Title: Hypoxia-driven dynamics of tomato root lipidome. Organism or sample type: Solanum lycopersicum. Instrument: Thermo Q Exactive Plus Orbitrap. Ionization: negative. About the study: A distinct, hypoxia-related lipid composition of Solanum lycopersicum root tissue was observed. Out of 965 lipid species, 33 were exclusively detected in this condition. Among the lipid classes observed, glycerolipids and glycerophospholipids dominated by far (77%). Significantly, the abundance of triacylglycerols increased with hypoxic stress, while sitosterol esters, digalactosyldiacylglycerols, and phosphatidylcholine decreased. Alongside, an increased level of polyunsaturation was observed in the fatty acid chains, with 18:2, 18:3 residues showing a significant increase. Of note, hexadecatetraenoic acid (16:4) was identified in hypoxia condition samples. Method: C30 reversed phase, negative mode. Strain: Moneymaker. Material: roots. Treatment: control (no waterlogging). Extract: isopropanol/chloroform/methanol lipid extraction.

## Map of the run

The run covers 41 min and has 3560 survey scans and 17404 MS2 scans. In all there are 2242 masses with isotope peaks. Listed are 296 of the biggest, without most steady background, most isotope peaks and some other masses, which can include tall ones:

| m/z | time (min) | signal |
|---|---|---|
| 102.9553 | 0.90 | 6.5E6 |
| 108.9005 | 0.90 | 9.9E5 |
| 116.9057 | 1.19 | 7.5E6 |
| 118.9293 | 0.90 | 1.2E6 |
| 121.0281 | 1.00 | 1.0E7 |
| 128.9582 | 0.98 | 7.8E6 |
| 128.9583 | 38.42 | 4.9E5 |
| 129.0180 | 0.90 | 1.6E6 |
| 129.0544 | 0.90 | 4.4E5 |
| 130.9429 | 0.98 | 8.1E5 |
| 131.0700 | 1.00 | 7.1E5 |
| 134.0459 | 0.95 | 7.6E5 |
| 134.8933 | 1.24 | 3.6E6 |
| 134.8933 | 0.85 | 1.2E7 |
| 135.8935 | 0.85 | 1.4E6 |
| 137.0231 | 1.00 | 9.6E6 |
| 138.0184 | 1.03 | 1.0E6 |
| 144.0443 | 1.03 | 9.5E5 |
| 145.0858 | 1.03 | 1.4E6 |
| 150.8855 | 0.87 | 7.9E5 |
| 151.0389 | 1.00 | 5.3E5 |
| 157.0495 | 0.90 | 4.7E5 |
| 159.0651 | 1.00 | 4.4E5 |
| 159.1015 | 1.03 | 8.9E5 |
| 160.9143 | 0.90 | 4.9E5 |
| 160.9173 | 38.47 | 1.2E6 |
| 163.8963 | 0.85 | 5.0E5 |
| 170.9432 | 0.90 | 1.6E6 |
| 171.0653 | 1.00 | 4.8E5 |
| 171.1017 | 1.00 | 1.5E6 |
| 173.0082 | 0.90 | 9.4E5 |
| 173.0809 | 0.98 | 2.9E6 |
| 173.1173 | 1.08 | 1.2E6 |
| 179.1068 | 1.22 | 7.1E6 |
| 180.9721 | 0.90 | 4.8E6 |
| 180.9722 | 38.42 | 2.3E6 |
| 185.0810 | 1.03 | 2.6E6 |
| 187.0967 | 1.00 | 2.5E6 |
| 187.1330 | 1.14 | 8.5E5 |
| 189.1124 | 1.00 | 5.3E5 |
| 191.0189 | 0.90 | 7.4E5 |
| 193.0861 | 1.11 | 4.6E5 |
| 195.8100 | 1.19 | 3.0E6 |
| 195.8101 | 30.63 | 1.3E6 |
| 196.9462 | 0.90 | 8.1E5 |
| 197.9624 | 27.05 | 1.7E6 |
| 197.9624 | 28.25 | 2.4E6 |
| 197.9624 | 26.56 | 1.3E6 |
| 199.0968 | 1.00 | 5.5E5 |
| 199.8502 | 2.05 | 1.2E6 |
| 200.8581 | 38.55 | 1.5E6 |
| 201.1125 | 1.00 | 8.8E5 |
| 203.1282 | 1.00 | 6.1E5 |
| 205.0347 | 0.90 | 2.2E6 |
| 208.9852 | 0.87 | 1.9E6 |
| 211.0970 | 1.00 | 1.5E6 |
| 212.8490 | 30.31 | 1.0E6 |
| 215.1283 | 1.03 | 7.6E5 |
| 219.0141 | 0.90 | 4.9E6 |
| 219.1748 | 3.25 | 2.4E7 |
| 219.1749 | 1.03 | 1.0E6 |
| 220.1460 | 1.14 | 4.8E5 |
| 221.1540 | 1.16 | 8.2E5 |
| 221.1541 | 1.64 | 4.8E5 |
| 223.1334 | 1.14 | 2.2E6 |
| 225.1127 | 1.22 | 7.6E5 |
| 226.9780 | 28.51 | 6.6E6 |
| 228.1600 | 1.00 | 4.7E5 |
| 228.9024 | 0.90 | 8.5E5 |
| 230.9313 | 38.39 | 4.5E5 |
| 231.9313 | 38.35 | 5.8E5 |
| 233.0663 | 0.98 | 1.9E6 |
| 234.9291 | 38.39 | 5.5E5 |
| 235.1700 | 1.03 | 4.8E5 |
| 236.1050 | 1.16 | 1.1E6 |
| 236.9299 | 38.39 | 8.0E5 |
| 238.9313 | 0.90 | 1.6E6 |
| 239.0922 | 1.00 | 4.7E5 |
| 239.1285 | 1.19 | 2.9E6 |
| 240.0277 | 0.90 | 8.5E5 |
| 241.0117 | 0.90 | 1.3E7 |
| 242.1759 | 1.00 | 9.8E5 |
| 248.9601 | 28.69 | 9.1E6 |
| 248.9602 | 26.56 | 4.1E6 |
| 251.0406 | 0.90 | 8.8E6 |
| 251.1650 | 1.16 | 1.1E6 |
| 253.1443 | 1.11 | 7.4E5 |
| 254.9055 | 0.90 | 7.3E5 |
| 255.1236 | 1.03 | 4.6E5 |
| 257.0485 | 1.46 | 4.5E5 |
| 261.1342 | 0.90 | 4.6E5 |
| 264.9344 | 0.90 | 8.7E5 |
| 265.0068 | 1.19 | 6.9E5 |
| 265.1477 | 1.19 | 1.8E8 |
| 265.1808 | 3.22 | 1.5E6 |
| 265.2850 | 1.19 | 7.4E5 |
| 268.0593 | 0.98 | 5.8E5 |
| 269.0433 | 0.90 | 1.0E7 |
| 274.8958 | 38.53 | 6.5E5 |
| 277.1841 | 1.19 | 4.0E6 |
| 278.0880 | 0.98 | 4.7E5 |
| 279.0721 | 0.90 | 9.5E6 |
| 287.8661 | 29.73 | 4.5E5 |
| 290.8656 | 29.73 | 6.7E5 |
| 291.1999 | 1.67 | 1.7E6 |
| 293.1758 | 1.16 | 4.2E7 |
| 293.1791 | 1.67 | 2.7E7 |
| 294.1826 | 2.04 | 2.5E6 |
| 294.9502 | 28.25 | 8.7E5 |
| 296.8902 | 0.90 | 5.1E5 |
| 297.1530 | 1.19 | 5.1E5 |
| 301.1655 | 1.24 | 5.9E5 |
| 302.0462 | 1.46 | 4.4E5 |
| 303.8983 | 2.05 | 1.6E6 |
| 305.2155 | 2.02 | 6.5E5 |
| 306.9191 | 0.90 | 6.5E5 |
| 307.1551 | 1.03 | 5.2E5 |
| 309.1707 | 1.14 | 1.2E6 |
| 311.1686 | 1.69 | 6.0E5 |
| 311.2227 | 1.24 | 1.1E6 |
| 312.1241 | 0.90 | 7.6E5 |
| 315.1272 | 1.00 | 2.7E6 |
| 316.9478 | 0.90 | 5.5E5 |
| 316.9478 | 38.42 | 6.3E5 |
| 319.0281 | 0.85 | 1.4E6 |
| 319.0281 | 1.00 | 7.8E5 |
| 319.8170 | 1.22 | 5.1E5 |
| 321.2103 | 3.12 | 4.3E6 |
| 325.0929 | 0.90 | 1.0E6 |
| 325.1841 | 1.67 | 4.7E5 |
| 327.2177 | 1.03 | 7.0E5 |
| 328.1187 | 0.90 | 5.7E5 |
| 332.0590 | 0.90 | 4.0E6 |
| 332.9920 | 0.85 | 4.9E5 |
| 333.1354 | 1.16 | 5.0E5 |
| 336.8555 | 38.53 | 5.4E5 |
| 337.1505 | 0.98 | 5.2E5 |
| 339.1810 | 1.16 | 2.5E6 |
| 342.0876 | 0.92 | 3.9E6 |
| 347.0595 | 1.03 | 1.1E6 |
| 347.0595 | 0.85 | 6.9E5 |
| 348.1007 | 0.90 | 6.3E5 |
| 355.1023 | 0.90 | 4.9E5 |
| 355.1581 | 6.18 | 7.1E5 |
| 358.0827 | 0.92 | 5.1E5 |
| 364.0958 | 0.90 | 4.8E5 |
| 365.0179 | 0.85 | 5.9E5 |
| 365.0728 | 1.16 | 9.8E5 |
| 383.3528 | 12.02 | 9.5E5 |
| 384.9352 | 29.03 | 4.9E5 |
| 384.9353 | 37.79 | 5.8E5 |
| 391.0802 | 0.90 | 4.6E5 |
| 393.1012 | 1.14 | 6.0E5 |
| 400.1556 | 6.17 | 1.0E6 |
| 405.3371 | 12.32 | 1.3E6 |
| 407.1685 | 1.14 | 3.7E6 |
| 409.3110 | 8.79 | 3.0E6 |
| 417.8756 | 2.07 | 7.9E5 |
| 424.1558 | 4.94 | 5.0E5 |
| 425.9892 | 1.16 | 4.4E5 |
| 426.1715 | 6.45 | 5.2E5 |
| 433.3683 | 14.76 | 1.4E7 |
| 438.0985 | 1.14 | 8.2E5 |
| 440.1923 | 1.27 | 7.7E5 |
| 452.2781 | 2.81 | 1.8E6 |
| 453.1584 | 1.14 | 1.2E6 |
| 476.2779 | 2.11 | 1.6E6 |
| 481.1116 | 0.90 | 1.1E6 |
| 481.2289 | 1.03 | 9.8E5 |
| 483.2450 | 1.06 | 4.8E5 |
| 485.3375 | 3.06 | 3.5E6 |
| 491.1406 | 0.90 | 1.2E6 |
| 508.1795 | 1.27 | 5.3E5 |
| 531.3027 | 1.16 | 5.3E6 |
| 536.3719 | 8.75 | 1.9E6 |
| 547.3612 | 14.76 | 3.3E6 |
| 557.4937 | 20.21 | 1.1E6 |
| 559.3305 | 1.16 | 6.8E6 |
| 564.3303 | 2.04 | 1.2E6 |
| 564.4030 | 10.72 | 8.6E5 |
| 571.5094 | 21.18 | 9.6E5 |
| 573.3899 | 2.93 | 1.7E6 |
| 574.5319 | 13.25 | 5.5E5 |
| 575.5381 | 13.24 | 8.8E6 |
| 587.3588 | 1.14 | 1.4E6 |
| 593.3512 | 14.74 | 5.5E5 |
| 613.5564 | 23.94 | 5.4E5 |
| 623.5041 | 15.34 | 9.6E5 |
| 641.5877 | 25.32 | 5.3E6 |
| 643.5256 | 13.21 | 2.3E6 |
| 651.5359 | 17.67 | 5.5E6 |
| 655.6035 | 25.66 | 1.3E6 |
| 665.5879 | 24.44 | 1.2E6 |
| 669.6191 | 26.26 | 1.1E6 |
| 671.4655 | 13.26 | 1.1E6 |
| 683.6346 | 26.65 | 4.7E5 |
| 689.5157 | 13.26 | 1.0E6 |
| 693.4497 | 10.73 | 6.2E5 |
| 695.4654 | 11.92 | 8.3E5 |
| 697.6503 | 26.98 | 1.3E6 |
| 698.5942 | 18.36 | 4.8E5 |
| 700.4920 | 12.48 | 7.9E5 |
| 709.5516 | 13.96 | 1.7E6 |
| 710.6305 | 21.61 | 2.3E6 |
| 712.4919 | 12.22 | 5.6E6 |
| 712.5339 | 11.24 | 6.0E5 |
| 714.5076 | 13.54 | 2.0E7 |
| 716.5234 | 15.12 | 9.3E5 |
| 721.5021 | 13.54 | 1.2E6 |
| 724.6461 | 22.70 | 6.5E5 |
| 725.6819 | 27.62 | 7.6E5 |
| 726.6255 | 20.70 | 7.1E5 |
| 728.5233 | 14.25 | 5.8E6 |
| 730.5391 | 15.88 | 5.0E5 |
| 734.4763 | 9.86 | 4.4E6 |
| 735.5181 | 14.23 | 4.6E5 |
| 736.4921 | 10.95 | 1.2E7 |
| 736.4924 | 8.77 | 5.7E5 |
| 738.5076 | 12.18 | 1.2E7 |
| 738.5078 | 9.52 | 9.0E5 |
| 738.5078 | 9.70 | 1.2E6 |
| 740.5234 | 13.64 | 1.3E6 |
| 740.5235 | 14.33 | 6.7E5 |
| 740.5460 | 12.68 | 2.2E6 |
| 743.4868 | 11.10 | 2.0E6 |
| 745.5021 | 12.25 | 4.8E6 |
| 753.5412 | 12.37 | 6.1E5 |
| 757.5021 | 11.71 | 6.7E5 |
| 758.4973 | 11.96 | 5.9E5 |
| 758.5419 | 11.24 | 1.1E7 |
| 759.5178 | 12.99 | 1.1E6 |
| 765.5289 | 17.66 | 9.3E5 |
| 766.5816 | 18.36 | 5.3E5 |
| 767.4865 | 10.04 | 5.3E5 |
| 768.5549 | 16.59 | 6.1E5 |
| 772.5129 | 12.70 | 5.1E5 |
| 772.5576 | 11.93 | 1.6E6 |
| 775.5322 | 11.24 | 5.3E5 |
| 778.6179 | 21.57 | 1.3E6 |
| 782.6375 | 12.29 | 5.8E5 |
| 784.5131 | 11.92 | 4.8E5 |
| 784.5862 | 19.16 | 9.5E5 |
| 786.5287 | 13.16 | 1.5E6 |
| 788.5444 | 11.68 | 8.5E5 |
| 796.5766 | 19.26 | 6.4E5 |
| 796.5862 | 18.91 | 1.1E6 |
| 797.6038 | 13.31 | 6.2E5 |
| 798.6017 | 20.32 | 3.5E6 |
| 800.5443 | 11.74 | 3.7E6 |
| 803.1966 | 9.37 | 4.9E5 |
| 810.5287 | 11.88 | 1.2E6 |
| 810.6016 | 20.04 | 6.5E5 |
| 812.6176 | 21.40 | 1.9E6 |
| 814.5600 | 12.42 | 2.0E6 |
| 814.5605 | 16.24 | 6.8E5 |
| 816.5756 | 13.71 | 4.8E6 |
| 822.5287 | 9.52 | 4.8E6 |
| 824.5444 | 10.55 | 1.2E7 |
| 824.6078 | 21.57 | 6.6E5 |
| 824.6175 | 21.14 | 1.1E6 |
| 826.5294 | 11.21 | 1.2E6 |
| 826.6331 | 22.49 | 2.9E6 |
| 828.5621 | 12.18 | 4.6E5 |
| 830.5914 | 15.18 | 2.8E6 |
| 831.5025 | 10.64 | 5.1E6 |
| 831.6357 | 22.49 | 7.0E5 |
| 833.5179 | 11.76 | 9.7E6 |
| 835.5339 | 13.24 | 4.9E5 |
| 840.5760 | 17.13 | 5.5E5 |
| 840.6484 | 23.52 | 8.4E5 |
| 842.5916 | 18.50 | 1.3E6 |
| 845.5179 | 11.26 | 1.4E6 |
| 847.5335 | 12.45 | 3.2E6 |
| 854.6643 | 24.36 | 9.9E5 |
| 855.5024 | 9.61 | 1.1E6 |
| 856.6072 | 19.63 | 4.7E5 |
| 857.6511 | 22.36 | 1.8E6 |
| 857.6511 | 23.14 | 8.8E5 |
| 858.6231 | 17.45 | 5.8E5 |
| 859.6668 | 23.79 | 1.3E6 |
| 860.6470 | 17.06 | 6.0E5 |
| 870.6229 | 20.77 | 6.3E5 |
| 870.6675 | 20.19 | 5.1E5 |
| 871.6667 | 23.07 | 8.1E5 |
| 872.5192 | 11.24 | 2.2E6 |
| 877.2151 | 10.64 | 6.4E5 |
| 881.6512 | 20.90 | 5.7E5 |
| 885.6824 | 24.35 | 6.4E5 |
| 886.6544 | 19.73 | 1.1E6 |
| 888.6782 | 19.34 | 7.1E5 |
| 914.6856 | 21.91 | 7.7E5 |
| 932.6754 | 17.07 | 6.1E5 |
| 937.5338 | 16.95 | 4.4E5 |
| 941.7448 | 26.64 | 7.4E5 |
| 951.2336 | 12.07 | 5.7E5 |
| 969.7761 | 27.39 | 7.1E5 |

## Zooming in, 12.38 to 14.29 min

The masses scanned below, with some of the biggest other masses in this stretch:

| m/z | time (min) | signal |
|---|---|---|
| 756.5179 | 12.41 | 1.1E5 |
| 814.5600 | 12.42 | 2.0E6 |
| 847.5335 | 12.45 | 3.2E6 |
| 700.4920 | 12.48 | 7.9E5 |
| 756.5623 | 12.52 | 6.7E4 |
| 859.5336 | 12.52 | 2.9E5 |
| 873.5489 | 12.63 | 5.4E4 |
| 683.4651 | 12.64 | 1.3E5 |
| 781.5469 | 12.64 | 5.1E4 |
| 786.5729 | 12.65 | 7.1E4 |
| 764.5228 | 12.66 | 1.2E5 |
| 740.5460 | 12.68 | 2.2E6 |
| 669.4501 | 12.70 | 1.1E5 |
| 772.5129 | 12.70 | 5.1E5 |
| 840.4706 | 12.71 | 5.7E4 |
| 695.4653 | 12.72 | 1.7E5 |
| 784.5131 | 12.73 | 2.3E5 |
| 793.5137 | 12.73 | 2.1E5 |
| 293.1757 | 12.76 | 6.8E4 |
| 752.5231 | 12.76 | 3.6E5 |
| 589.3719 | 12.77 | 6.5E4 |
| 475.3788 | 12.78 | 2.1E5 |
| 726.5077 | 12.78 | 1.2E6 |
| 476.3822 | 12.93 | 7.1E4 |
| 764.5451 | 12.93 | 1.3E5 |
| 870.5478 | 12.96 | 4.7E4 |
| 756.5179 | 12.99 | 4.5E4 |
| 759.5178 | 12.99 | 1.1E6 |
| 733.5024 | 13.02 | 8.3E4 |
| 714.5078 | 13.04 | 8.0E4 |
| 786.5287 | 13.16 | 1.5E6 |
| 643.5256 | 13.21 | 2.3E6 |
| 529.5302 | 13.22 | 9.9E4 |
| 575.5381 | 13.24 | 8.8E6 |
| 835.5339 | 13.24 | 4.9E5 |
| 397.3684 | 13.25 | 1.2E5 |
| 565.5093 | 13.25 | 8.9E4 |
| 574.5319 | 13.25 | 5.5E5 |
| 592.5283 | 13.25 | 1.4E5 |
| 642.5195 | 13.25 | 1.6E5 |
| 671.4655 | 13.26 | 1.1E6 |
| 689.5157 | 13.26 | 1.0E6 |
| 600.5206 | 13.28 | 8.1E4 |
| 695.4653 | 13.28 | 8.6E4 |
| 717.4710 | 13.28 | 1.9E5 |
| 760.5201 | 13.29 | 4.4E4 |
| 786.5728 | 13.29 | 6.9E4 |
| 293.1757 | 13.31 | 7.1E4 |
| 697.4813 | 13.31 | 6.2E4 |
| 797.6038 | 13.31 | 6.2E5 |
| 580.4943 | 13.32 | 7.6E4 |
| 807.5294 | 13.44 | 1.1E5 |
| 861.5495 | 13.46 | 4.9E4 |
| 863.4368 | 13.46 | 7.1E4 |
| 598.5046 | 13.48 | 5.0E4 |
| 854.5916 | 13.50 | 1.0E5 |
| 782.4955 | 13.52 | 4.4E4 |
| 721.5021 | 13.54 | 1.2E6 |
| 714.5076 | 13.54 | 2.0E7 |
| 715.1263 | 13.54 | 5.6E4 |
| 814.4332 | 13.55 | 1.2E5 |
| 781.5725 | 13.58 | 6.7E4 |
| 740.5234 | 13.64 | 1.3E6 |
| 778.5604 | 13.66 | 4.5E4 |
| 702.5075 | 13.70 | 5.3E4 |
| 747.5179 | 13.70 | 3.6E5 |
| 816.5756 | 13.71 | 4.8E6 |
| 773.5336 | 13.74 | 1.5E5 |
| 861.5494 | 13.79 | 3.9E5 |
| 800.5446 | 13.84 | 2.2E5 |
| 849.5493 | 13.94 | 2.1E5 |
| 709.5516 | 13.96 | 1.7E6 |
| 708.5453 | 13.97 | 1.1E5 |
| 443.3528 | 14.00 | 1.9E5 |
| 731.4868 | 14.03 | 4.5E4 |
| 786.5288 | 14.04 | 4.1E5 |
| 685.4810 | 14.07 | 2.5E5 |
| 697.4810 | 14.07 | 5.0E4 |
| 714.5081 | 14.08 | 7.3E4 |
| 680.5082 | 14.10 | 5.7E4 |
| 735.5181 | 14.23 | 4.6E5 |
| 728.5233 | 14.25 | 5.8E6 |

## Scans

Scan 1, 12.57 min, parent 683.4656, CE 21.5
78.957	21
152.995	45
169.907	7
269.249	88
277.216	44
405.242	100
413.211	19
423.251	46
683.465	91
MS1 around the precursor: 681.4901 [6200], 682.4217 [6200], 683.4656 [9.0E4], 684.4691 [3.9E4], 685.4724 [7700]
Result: PA 17:0_18:3, C38H69O8P, [M-H]-; phosphatidic acid by its class-specific fragments.
Peak assignments:
269.249: C17H33O2-
405.242: C20H38O6P-
423.251: C20H40O7P-
683.465: C38H68O8P- (precursor)

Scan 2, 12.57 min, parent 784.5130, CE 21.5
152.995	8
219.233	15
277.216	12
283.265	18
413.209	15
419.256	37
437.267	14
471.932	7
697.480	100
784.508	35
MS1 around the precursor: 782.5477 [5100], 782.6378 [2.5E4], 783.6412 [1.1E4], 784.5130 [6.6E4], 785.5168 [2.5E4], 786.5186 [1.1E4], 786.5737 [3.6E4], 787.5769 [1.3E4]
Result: The ion is C42H75NO10P-. Confidence 1.00. Likely class: Glycerophospholipids.
Peak assignments:
152.995: C3H6O5P-
413.209: C21H34O6P-
419.256: C21H40O6P-
437.267: C21H42O7P-
697.480: C39H70O8P- (loss of C3H5NO2)
784.508: C42H75NO10P- (precursor)

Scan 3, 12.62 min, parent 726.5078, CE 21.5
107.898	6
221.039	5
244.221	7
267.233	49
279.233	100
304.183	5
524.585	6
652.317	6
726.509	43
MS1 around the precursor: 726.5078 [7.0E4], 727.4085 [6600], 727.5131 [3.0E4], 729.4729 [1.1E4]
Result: Likely formula C40H74NO8P ([M-H]-, ion C40H73NO8P-). Confidence 0.98. Likely class: Glycerophospholipids.
Peak assignments:
267.233: C17H31O2-
279.233: C18H31O2-
726.509: C40H73NO8P- (precursor)

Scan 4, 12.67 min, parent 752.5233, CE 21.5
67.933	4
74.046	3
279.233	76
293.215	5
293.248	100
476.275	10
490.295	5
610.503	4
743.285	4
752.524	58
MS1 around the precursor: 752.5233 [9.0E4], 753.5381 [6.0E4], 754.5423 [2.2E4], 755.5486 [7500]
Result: Likely formula C42H76NO8P ([M-H]-, ion C42H75NO8P-). Confidence 1.00. Likely class: Glycerophospholipids.
Peak assignments:
279.233: C18H31O2-
293.248: C19H33O2-
490.295: C24H45NO7P-
752.524: C42H75NO8P- (precursor)

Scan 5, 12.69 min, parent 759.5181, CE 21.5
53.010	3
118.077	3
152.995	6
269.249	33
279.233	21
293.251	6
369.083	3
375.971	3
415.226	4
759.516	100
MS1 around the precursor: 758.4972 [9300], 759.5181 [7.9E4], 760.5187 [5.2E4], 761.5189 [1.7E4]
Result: PG 17:0_18:2, C41H77O10P, [M-H]-; phosphatidylglycerol (or its isomer BMP) by its class-specific fragments. Double-bond positions are not determined.
Peak assignments:
152.995: C3H6O5P-
269.249: C17H33O2-
279.233: C18H31O2-
415.226: C21H36O6P-
759.516: C41H76O10P- (precursor)

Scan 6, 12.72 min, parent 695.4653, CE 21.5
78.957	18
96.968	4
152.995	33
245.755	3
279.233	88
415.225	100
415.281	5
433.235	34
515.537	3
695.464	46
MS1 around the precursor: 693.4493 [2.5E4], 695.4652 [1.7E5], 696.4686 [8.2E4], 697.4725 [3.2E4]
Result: PA 18:2_18:2, C39H69O8P, [M-H]-; phosphatidic acid by its class-specific fragments.
Peak assignments:
152.995: C3H6O5P-
279.233: C18H31O2-
415.225: C21H36O6P-
415.281: C19H44O7P-
433.235: C21H38O7P-
695.464: C39H68O8P- (precursor)

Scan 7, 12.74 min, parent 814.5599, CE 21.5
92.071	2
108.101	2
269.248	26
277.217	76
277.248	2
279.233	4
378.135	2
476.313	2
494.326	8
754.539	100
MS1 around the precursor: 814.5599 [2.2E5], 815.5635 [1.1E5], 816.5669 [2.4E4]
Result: Lipid: PC 17:0_18:3 (C43H80NO8P, [M+HCOO]-).
Peak assignments:
269.248: C17H33O2-
277.217: C18H29O2-
494.326: C24H49NO7P-
754.539: C42H77NO8P- (loss of C2H4O2)

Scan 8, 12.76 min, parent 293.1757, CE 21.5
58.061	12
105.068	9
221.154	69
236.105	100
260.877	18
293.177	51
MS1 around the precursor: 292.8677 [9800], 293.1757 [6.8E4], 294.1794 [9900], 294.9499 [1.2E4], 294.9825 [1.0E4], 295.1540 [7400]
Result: Likely formula C17H26O4 ([M-H]-, ion C17H25O4-). Confidence 0.98.
Peak assignments:
221.154: C14H21O2- (loss of C3H4O2)
236.105: C13H16O4-•
293.177: C17H25O4- (precursor)
Candidates for C17H26O4 [M-H]-, with the chance of each:
CC(C)(C)C1=CC(O)(CCC(=O)O)C=C(C(C)(C)C)C1=O (0.36)
CCOC(=O)C1=CC(O)(C(C)(C)C)C(=O)C(C(C)(C)C)=C1 (0.04)
(3,5-ditert-butyl-4-hydroxyphenyl) 3-hydroxypropanoate, CC(C)(C)c1cc(OC(=O)CCO)cc(C(C)(C)C)c1O (0.04)
not listed (0.56)

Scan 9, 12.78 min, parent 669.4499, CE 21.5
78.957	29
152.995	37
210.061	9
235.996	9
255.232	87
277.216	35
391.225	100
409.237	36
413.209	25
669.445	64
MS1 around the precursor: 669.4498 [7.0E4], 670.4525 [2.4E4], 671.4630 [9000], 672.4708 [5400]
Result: [M-H]- of PA 16:0_18:3, C37H67O8P (rule-based lipid annotation).
Peak assignments:
255.232: C16H31O2-
277.216: C18H29O2-
391.225: C19H36O6P-
413.209: C21H34O6P-
669.445: C37H66O8P- (precursor)

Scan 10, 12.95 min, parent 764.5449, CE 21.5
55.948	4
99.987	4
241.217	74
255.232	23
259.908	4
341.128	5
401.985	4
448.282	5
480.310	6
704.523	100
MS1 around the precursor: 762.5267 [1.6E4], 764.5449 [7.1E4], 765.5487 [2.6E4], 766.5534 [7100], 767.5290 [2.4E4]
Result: PC 15:0_16:0, C39H78NO8P, [M+HCOO]-; phosphatidylcholine by its class-specific fragments. The spectrum gives chain length, not branching or attachment site.
Peak assignments:
241.217: C15H29O2-
255.232: C16H31O2-
448.282: C22H43NO6P-
480.310: C23H47NO7P-
704.523: C38H75NO8P- (loss of C2H4O2)

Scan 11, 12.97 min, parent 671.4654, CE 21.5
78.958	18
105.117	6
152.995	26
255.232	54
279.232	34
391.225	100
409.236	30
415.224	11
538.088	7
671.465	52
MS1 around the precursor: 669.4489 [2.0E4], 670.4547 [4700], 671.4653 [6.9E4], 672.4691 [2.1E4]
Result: The fragments point to phosphatidic acid: PA 16:0_18:2, C37H69O8P, [M-H]-. Chain lengths come from the fragments; sn-positions and double-bond positions are open.
Peak assignments:
152.995: C3H6O5P-
255.232: C16H31O2-
279.232: C18H31O2-
391.225: C19H36O6P-
409.236: C19H38O7P-
415.224: C21H36O6P-
671.465: C37H68O8P- (precursor)

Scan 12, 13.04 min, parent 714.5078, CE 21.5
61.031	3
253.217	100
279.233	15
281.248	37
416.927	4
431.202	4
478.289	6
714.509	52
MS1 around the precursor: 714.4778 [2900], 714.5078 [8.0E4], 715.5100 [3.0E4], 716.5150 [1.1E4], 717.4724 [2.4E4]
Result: Likely formula C39H74NO8P ([M-H]-, ion C39H73NO8P-). Confidence 0.98. Likely class: Glycerophospholipids.
Peak assignments:
253.217: C16H29O2-
279.233: C18H31O2-
281.248: C18H33O2-
714.509: C39H73NO8P- (precursor)

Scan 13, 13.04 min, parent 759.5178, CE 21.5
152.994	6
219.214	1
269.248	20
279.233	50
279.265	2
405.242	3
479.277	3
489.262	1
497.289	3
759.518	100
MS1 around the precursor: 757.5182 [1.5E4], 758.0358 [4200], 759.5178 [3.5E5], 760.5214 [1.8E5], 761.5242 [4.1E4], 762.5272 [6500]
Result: The fragments point to phosphatidylglycerol (or its isomer BMP): PG 17:0_18:2, C41H77O10P, [M-H]-.
Peak assignments:
269.248: C17H33O2-
279.233: C18H31O2-
405.242: C27H33O3-
479.277: C23H44O8P-
497.289: C23H46O9P-
759.518: C41H76O10P- (precursor)

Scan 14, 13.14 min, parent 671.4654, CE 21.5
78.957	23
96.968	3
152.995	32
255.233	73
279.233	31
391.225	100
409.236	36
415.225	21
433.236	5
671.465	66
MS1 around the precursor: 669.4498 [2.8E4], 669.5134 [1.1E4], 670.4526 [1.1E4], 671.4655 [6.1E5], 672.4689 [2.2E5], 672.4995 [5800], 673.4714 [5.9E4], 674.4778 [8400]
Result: PA 16:0_18:2, C37H69O8P, [M-H]-; phosphatidic acid by its class-specific fragments.
Peak assignments:
255.233: C16H31O2-
279.233: C18H31O2-
391.225: C19H36O6P-
409.236: C19H38O7P-
415.225: C21H36O6P-
433.236: C21H38O7P-
671.465: C37H68O8P- (precursor)

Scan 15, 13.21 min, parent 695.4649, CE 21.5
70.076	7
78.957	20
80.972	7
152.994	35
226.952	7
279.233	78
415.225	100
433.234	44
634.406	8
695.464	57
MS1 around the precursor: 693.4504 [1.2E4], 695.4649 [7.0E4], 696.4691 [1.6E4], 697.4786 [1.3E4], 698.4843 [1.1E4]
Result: phosphatidic acid; PA 18:2_18:2; C39H69O8P; [M-H]-.
Peak assignments:
279.233: C18H31O2-
415.225: C21H36O6P-
695.464: C39H68O8P- (precursor)

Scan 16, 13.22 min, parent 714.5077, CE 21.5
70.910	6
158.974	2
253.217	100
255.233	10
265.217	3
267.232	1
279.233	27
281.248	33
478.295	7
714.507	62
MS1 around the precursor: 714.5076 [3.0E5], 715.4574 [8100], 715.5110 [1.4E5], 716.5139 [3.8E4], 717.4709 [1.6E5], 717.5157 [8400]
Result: Likely formula C39H74NO8P ([M-H]-, ion C39H73NO8P-). Confidence 0.99. Likely class: Glycerophospholipids.
Peak assignments:
253.217: C16H29O2-
255.233: C16H31O2-
279.233: C18H31O2-
281.248: C18H33O2-
714.507: C39H73NO8P- (precursor)

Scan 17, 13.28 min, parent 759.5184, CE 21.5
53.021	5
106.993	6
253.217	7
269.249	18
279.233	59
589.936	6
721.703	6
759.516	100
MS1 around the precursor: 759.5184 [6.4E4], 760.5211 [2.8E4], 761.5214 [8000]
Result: Likely formula C41H77O10P ([M-H]-, ion C41H76O10P-). Confidence 0.97. Likely class: Glycerophospholipids.
Peak assignments:
253.217: C16H29O2-
269.249: C17H33O2-
279.233: C18H31O2-
759.516: C41H76O10P- (precursor)

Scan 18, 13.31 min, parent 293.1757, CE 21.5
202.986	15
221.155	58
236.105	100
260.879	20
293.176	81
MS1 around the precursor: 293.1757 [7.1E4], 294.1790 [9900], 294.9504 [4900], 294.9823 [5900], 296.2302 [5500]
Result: Likely formula C17H26O4 ([M-H]-, ion C17H25O4-). Confidence 0.98.
Peak assignments:
221.155: C14H21O2- (loss of C3H4O2)
236.105: C13H16O4-•
293.176: C17H25O4- (precursor)
Candidates for C17H26O4 [M-H]-, with the chance of each:
CC(C)(C)C1=CC(O)(CCC(=O)O)C=C(C(C)(C)C)C1=O (0.37)
CCOC(=O)C1=CC(O)(C(C)(C)C)C(=O)C(C(C)(C)C)=C1 (0.04)
(3,5-ditert-butyl-4-hydroxyphenyl) 3-hydroxypropanoate, CC(C)(C)c1cc(OC(=O)CCO)cc(C(C)(C)C)c1O (0.04)
not listed (0.55)

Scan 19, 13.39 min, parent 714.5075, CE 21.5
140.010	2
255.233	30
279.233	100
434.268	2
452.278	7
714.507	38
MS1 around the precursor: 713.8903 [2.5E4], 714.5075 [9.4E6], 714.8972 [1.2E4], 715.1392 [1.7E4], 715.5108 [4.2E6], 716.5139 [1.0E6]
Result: phosphatidylethanolamine; PE 16:0_18:2; C39H74NO8P; [M-H]-.
Peak assignments:
255.233: C16H31O2-
279.233: C18H31O2-
452.278: C21H43NO7P-
714.507: C39H73NO8P- (precursor)

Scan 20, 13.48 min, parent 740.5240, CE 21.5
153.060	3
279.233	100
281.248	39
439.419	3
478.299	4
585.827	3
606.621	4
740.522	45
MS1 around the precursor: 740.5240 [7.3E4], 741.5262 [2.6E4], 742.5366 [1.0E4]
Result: Likely formula C41H76NO8P ([M-H]-, ion C41H75NO8P-). Confidence 0.99. Likely class: Glycerophospholipids.
Peak assignments:
279.233: C18H31O2-
281.248: C18H33O2-
740.522: C41H75NO8P- (precursor)

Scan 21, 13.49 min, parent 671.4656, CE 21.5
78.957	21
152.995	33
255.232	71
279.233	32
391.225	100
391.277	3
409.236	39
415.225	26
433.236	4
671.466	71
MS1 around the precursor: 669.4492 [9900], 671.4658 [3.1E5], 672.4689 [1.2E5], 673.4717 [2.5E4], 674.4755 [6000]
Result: [M-H]- of PA 16:0_18:2, C37H69O8P (rule-based lipid annotation).
Peak assignments:
152.995: C3H6O5P-
255.232: C16H31O2-
279.233: C18H31O2-
391.225: C19H36O6P-
409.236: C19H38O7P-
415.225: C21H36O6P-
671.466: C37H68O8P- (precursor)

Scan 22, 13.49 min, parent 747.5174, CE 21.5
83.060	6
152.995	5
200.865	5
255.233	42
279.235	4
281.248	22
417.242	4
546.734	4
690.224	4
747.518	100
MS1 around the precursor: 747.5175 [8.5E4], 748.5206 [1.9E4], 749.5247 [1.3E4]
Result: Fragments are those of a phosphatidylglycerol (or its isomer BMP). Mass fits PG 16:0_18:1, C40H77O10P, as [M-H]-.
Peak assignments:
255.233: C16H31O2-
281.248: C18H33O2-
747.518: C40H76O10P- (precursor)

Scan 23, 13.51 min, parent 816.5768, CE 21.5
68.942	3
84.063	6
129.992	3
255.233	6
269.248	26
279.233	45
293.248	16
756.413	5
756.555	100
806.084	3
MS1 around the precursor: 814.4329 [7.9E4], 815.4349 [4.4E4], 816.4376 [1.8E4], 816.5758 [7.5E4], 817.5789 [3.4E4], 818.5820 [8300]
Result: [M+HCOO]- of PC 17:0_18:2, C43H82NO8P (rule-based lipid annotation).
Peak assignments:
255.233: C16H31O2-
269.248: C17H33O2-
279.233: C18H31O2-
293.248: C19H33O2-
756.555: C42H79NO8P- (loss of C2H4O2)

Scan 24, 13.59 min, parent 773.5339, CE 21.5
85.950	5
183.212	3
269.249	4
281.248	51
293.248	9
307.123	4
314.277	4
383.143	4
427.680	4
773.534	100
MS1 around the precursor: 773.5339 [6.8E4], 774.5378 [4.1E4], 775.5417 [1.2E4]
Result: Level 3: PG 18:1_18:1 | C42H79O10P | [M-H]-.
Peak assignments:
183.212: C13H27-
269.249: C17H33O2-
281.248: C18H33O2-
293.248: C19H33O2-
773.534: C42H78O10P- (precursor)

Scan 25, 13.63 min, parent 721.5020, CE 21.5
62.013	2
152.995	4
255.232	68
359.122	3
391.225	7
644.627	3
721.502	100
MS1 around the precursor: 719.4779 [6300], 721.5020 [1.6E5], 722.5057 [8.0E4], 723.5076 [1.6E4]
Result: [M-H]- of PG 16:0_16:0, C38H75O10P (rule-based lipid annotation).
Peak assignments:
152.995: C3H6O5P-
255.232: C16H31O2-
391.225: C19H36O6P-
721.502: C38H74O10P- (precursor)

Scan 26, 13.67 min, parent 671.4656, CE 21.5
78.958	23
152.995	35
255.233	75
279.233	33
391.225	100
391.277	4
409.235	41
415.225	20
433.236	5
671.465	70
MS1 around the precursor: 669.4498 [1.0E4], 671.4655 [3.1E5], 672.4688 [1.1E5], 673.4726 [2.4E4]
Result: phosphatidic acid; PA 16:0_18:2; C37H69O8P; [M-H]-.
Peak assignments:
255.233: C16H31O2-
279.233: C18H31O2-
391.225: C19H36O6P-
409.235: C19H38O7P-
415.225: C21H36O6P-
433.236: C21H38O7P-
671.465: C37H68O8P- (precursor)

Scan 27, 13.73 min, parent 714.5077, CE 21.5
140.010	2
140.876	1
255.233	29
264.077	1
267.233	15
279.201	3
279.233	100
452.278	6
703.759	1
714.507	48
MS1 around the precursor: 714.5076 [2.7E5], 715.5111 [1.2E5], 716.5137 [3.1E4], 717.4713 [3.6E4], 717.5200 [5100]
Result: Likely formula C39H74NO8P ([M-H]-, ion C39H73NO8P-). Confidence 0.96. Likely class: Glycerophospholipids.
Peak assignments:
255.233: C16H31O2-
267.233: C17H31O2-
279.233: C18H31O2-
452.278: C21H43NO7P-
714.507: C39H73NO8P- (precursor)

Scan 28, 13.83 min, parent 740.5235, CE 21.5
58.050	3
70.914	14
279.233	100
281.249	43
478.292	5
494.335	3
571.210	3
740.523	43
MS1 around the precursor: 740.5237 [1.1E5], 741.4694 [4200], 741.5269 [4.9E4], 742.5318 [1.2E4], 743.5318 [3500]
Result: Likely formula C41H76NO8P ([M-H]-, ion C41H75NO8P-). Confidence 0.99. Likely class: Glycerophospholipids.
Peak assignments:
279.233: C18H31O2-
281.249: C18H33O2-
478.292: C23H45NO7P-
740.523: C41H75NO8P- (precursor)

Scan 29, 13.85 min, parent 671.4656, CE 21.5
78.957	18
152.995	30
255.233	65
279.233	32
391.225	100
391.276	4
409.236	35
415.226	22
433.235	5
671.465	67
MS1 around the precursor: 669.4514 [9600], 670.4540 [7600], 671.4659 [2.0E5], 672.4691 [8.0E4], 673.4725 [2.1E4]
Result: PA 16:0_18:2, C37H69O8P, [M-H]-; phosphatidic acid by its class-specific fragments. Chain lengths come from the fragments; sn-positions and double-bond positions are open.
Peak assignments:
152.995: C3H6O5P-
255.233: C16H31O2-
279.233: C18H31O2-
391.225: C19H36O6P-
409.236: C19H38O7P-
415.226: C21H36O6P-
433.235: C21H38O7P-
671.465: C37H68O8P- (precursor)

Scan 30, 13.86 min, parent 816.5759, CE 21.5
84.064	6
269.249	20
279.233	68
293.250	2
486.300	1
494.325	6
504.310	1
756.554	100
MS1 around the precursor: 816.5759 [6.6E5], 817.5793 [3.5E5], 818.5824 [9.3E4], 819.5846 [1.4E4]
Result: Fragments are those of a phosphatidylcholine. Mass fits PC 17:0_18:2, C43H82NO8P, as [M+HCOO]-.
Peak assignments:
269.249: C17H33O2-
279.233: C18H31O2-
494.325: C24H49NO7P-
756.554: C42H79NO8P- (loss of C2H4O2)

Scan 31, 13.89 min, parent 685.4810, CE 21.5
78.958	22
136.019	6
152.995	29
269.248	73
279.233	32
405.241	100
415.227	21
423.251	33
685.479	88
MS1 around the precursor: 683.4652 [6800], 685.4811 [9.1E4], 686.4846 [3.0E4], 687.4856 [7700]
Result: PA 17:0_18:2, C38H71O8P, [M-H]-; phosphatidic acid by its class-specific fragments.
Peak assignments:
152.995: C3H6O5P-
269.248: C17H33O2-
279.233: C18H31O2-
405.241: C20H38O6P-
423.251: C20H40O7P-
685.479: C38H70O8P- (precursor)

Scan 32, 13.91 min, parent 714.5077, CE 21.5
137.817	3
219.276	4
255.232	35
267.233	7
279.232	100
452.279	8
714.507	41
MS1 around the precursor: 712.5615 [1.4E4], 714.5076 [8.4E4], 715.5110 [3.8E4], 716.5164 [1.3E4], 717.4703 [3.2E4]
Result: Likely formula C39H74NO8P ([M-H]-, ion C39H73NO8P-). Confidence 0.97. Likely class: Glycerophospholipids.
Peak assignments:
255.232: C16H31O2-
267.233: C17H31O2-
279.232: C18H31O2-
714.507: C39H73NO8P- (precursor)

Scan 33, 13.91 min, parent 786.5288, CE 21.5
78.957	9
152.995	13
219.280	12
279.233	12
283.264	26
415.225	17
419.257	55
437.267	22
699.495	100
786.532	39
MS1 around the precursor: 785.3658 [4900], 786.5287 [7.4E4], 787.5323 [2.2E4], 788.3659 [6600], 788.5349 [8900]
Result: The fragments point to phosphatidylserine: PS 18:0_18:2, C42H78NO10P, [M-H]-.
Peak assignments:
152.995: C3H6O5P-
279.233: C18H31O2-
283.264: C18H35O2-
415.225: C21H36O6P-
419.257: C21H40O6P-
437.267: C21H42O7P-
699.495: C39H72O8P- (loss of C3H5NO2)
786.532: C42H77NO10P- (precursor)

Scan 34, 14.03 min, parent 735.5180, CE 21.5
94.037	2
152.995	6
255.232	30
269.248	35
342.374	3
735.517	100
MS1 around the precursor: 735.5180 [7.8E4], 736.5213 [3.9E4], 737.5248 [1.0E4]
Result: phosphatidylglycerol (or its isomer BMP); PG 16:0_17:0; C39H77O10P; [M-H]-. Branching and the place of the chain on the backbone are not determined.
Peak assignments:
152.995: C3H6O5P-
255.232: C16H31O2-
269.248: C17H33O2-
735.517: C39H76O10P- (precursor)

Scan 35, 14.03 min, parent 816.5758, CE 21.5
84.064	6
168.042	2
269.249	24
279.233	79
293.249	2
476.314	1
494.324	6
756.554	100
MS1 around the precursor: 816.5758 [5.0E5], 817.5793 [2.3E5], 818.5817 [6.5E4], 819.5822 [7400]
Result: [M+HCOO]- of PC 17:0_18:2, C43H82NO8P (rule-based lipid annotation).
Peak assignments:
269.249: C17H33O2-
279.233: C18H31O2-
494.324: C24H49NO7P-
756.554: C42H79NO8P- (loss of C2H4O2)

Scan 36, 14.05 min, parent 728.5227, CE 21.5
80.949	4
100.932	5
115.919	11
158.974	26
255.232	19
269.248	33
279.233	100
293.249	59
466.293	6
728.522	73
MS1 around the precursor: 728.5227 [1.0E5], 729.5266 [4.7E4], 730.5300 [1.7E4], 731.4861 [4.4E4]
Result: [M-H]- of PE 35:2, C40H76NO8P (rule-based lipid annotation). Only the total of carbons and double bonds is known.
Peak assignments:
255.232: C16H31O2-
269.248: C17H33O2-
279.233: C18H31O2-
293.249: C19H33O2-
466.293: C22H45NO7P-
728.522: C40H75NO8P- (precursor)

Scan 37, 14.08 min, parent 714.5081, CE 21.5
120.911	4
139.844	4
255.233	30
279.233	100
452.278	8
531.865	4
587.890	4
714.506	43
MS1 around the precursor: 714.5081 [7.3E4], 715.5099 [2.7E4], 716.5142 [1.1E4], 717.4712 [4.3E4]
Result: Likely formula C39H74NO8P ([M-H]-, ion C39H73NO8P-). Confidence 0.97. Likely class: Glycerophospholipids.
Peak assignments:
255.233: C16H31O2-
279.233: C18H31O2-
452.278: C21H43NO7P-
714.506: C39H73NO8P- (precursor)

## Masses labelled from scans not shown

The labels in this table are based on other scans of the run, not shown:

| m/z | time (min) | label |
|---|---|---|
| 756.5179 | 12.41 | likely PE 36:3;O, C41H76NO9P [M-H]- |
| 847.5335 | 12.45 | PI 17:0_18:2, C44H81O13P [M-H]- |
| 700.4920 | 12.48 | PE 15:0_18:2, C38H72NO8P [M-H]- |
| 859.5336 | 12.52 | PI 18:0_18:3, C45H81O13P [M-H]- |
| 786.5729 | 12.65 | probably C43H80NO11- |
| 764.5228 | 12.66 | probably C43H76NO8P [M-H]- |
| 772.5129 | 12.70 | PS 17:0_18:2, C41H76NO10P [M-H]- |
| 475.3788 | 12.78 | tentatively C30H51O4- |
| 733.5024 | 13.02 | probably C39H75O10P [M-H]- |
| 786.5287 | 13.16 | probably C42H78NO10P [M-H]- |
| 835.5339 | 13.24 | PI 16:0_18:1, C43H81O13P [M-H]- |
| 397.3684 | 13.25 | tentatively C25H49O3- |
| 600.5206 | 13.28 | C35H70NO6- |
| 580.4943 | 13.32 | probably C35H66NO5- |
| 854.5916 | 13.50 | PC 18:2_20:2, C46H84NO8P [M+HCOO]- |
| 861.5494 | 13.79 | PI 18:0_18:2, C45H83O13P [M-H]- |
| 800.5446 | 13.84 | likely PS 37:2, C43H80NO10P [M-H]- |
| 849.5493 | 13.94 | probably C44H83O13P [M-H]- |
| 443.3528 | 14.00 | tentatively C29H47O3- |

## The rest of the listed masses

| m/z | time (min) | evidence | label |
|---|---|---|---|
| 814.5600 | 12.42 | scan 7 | PC 17:0_18:3, C43H80NO8P [M+HCOO]- |
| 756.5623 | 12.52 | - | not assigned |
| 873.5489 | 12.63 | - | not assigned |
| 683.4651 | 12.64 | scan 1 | PA 17:0_18:3, C38H69O8P [M-H]- |
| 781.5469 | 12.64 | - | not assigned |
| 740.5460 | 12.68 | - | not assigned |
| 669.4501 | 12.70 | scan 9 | PA 16:0_18:3, C37H67O8P [M-H]- |
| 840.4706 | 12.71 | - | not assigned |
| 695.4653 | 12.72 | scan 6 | PA 18:2_18:2, C39H69O8P [M-H]- |
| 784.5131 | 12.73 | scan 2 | C42H75NO10P- |
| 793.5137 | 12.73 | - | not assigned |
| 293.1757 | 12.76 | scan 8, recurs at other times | probably C17H26O4 [M-H]- (perhaps background, or a peak's tail) |
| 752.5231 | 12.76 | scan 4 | probably C42H76NO8P [M-H]- |
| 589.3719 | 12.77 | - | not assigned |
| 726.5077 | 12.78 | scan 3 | probably C40H74NO8P [M-H]- |
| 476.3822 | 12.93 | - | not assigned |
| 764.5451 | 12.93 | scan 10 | PC 15:0_16:0, C39H78NO8P [M+HCOO]- |
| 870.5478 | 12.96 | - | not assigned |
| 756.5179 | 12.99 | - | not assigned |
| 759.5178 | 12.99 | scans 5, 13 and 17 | PG 17:0_18:2 or its isomer BMP, C41H77O10P [M-H]- |
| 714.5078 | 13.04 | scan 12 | probably C39H74NO8P [M-H]- |
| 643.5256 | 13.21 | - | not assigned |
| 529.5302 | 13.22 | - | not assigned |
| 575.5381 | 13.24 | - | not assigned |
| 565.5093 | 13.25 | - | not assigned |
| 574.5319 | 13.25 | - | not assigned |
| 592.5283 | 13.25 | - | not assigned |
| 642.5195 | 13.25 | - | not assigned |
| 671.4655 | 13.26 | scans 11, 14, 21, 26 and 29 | PA 16:0_18:2, C37H69O8P [M-H]- |
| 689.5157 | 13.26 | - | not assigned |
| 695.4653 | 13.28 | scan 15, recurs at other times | PA 18:2_18:2, C39H69O8P [M-H]- (perhaps background, or a peak's tail) |
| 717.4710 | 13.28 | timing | probably [M+HCOO]- of the molecule that gives 671.4655 (PA 16:0_18:2) |
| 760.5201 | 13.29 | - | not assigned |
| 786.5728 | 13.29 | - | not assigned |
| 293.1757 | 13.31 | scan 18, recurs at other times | probably C17H26O4 [M-H]- (perhaps background, or a peak's tail) |
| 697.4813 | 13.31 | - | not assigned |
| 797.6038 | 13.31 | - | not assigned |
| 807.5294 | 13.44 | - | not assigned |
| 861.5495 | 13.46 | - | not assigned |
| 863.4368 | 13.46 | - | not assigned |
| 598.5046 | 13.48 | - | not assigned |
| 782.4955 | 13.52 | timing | probably [M-H+HCOONa]- of the molecule that gives 714.5076 (PE 16:0_18:2) |
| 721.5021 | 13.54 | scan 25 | PG 16:0_16:0 or its isomer BMP, C38H75O10P [M-H]- |
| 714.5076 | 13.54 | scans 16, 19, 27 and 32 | PE 16:0_18:2, C39H74NO8P [M-H]- |
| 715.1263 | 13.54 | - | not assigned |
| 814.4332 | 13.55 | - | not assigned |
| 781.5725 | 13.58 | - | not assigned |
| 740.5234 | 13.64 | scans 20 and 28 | probably C41H76NO8P [M-H]- |
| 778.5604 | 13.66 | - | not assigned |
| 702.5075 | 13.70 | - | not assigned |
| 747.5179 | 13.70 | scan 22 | PG 16:0_18:1 or its isomer BMP, C40H77O10P [M-H]- |
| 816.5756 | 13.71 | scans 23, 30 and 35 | PC 17:0_18:2, C43H82NO8P [M+HCOO]- |
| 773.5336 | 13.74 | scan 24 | PG 18:1_18:1 or its isomer BMP, C42H79O10P [M-H]- |
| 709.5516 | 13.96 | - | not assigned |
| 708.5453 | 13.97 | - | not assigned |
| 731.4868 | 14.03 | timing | probably [M+HCOO]- of the molecule that gives 685.4810 (PA 17:0_18:2) |
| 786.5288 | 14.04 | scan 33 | PS 18:0_18:2, C42H78NO10P [M-H]- |
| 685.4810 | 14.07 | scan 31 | PA 17:0_18:2, C38H71O8P [M-H]- |
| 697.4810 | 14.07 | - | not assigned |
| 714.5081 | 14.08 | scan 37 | probably C39H74NO8P [M-H]- |
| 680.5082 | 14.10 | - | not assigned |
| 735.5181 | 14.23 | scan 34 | PG 16:0_17:0 or its isomer BMP, C39H77O10P [M-H]- |
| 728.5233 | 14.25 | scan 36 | PE 35:2, C40H76NO8P [M-H]- |

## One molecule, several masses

- At 13.26 min, 2 masses probably come from one molecule, PA 16:0_18:2 (C37H69O8P): 671.4655 [M-H]- and 717.4710 [M+HCOO]-.
- At 13.54 min, 2 masses probably come from one molecule, PE 16:0_18:2 (C39H74NO8P): 714.5076 [M-H]- and 782.4955 [M-H+HCOONa]-.
- At 14.07 min, 2 masses probably come from one molecule, PA 17:0_18:2 (C38H71O8P): 685.4810 [M-H]- and 731.4868 [M+HCOO]-.